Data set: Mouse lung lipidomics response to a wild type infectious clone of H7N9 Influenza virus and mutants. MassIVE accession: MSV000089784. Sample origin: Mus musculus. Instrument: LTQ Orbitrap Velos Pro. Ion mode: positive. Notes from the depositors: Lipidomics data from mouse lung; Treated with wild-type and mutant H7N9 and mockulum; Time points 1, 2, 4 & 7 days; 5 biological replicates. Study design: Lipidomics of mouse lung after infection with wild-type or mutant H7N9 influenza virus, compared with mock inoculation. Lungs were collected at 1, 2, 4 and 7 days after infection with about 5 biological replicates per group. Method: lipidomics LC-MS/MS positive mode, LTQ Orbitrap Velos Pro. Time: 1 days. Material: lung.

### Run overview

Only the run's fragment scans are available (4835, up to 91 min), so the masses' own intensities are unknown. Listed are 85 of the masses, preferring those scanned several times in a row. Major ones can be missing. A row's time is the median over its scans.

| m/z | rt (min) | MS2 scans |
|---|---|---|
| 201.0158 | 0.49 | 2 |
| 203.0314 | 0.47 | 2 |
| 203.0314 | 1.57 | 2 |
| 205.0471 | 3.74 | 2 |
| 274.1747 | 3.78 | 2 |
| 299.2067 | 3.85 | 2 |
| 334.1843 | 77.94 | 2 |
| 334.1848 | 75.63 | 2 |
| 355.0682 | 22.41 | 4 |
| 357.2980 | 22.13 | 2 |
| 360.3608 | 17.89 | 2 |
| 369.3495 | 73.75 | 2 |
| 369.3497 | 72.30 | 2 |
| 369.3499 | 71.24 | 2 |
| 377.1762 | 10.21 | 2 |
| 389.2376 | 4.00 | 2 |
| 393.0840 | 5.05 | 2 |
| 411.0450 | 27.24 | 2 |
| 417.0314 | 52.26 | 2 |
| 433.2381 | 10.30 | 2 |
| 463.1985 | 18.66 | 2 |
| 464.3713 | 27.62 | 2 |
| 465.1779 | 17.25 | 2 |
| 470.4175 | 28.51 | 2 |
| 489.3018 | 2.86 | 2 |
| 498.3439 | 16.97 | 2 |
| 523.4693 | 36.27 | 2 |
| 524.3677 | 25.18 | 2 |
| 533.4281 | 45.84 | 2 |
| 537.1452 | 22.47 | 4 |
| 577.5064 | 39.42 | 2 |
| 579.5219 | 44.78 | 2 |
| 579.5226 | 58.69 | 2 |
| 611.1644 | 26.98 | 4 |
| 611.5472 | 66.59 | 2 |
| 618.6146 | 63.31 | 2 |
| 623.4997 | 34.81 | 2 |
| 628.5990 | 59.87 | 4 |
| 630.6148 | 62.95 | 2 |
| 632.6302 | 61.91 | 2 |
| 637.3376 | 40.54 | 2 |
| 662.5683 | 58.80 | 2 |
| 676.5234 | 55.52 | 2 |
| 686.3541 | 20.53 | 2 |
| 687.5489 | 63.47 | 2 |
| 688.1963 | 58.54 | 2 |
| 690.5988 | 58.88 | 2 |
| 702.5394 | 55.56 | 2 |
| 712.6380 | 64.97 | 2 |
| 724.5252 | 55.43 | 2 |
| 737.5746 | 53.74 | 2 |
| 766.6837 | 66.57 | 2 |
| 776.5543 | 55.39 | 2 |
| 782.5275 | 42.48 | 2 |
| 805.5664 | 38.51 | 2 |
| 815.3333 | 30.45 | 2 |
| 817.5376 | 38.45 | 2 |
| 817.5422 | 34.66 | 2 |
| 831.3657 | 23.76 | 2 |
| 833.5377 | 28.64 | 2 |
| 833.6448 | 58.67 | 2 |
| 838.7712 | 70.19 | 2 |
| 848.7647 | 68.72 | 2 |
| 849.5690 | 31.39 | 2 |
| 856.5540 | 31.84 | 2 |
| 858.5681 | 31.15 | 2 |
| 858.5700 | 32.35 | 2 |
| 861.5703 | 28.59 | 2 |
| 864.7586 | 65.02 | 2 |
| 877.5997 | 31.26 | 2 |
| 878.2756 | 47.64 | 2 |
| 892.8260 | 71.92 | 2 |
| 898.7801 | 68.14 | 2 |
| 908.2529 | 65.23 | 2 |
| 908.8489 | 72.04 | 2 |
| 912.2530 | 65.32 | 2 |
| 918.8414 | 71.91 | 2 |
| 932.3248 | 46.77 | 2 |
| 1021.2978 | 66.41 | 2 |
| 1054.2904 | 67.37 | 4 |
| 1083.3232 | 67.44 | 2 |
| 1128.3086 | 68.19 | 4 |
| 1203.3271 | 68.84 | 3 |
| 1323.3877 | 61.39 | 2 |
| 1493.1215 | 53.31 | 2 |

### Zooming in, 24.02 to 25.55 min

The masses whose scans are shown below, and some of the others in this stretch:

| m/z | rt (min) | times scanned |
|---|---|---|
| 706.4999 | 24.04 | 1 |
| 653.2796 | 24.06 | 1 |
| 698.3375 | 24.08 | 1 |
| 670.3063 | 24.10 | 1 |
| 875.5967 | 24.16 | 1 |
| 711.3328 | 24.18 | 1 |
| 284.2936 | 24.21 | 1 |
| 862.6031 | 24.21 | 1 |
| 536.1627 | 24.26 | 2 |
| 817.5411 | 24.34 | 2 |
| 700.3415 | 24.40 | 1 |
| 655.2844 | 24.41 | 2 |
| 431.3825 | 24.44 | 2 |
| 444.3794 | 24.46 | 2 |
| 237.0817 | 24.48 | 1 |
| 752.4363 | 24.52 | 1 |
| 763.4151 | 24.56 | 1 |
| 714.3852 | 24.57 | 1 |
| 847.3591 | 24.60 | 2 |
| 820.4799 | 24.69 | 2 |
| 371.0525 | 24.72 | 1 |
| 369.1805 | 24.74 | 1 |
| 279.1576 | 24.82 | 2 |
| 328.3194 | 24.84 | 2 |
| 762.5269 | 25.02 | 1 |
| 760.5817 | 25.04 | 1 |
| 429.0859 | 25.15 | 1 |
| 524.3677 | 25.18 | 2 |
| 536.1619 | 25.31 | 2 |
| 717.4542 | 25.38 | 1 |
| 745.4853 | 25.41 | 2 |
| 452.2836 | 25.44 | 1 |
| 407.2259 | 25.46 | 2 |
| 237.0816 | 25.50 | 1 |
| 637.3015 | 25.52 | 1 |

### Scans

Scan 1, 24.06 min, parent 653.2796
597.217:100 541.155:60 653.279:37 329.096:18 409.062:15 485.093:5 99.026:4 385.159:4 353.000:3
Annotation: Tentative formulas, best first: C29H49O14S+, score 0.37. Mass differences fit C4H8 to 597.217.

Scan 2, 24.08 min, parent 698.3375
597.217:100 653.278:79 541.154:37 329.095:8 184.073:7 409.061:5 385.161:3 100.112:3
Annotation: Tentative formulas, best first: C38H49N3NaO8+, score 0.16.

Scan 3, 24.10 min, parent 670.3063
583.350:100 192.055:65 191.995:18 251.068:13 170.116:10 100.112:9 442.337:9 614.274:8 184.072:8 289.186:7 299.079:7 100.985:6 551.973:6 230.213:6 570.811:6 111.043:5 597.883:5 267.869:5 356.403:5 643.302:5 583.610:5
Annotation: Low-mass fragments fit 111.043 C6H7O2+, 100.112 C6H14N+.

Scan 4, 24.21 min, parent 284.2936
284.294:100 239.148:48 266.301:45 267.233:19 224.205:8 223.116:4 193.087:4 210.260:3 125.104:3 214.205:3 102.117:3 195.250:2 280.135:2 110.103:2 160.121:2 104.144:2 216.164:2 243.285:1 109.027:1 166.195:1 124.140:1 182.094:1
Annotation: Ion formula probably C18H38NO+. Much of the strong signal is not assigned to this ion.

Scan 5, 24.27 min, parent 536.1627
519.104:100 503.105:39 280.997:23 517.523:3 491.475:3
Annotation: Reads as siloxane background ion. A better scan would help confirm this. (p = 0.93)

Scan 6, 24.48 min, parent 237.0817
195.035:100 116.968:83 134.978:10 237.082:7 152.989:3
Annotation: Reads as inorganic or metal-containing ion. (p = 0.93)

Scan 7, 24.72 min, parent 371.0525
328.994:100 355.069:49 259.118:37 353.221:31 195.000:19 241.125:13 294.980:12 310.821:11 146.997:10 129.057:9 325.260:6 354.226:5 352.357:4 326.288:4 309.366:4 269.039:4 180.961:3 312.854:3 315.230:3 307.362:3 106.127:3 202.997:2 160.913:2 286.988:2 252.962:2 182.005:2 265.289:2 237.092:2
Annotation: Reads as metal adduct ion. A better scan would help confirm this. (p = 0.76)

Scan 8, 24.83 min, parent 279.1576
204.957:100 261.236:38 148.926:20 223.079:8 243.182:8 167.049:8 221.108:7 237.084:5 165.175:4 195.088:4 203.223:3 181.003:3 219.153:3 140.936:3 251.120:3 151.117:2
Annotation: Composition C16H23O4+; not identified further. A better scan would help confirm this. Much of the strong signal is not assigned to this ion.

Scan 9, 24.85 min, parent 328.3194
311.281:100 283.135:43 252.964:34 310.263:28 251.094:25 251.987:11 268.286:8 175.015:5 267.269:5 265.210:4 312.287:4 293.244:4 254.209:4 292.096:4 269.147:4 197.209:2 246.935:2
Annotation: Composition C20H42NO2+; not identified further. Much of the strong signal is not assigned to this ion.

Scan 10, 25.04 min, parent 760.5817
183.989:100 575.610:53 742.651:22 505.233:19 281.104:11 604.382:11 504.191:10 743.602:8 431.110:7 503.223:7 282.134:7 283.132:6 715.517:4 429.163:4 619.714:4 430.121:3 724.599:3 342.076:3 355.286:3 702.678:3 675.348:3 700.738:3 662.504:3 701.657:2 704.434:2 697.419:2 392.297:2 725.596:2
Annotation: Ion formula probably C42H83NO8P+. A better scan would help confirm this.

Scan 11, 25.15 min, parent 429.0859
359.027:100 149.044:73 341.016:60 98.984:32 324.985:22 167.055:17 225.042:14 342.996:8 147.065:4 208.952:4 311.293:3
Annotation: Reads as siloxane background ion. (p = 0.95)

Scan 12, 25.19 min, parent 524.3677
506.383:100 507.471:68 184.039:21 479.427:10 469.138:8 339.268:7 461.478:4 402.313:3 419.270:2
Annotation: Composition C26H55NO7P+; not identified further. A better scan would help confirm this. Much of the strong signal is not assigned to this ion.

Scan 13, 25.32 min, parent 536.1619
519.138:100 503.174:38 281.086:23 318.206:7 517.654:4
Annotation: Reads as siloxane background ion. A better scan would help confirm this. (p = 0.93)

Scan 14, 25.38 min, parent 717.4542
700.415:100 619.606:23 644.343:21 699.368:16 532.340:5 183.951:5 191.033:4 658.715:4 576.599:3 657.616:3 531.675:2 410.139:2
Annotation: Ion formula probably C42H61N4O6+. A better scan would help confirm this.

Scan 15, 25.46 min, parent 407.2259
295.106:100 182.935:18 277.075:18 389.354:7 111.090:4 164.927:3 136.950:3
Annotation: Composition C20H39O4S2+; not identified further. A better scan would help confirm this.

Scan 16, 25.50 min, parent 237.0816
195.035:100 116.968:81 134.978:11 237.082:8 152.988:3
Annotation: Reads as inorganic or metal-containing ion. (p = 0.93)

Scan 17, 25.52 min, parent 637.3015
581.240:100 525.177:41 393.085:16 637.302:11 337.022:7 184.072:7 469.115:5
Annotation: Tentative formulas, best first: C28H46N4NaO11+, score 0.13. Mass differences fit C4H8 to 581.240.

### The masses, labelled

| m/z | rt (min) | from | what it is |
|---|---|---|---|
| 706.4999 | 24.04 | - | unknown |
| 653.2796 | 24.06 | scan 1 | unknown |
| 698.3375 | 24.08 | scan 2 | unknown |
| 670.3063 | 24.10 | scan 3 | unknown |
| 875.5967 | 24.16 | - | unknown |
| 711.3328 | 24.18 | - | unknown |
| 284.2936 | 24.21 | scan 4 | tentatively C18H38NO+ (the spectrum may be mixed) |
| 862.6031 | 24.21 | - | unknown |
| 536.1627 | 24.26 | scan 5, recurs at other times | probably a siloxane background ion (perhaps background, or a peak's tail) |
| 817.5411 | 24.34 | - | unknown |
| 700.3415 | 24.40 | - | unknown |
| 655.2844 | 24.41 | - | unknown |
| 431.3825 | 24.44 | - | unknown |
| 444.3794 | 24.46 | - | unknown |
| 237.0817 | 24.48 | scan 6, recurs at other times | probably an inorganic or metal-containing ion (perhaps background, or a peak's tail) |
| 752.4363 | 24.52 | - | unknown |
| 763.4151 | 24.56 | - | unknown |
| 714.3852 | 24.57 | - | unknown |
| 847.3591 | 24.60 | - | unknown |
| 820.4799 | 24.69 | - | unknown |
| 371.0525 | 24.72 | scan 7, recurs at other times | probably a metal adduct ion (perhaps background, or a peak's tail) |
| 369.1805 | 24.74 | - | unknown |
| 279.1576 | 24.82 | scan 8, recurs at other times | probably C16H23O4+ (the spectrum may be mixed) (perhaps background, or a peak's tail) |
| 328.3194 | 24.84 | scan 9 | probably C20H42NO2+ (the spectrum may be mixed) |
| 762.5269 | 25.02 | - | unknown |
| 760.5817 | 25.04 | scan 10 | tentatively C42H83NO8P+ |
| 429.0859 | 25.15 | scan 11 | probably a siloxane background ion |
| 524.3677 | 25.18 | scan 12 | probably C26H55NO7P+ (the spectrum may be mixed) |
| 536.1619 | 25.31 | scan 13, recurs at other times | probably a siloxane background ion (perhaps background, or a peak's tail) |
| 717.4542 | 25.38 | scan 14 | tentatively C42H61N4O6+ |
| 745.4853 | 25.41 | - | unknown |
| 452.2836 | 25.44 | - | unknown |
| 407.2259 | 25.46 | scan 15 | probably C20H39O4S2+ |
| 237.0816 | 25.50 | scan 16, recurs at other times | probably an inorganic or metal-containing ion (perhaps background, or a peak's tail) |
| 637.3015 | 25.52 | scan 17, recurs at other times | unknown (perhaps background, or a peak's tail) |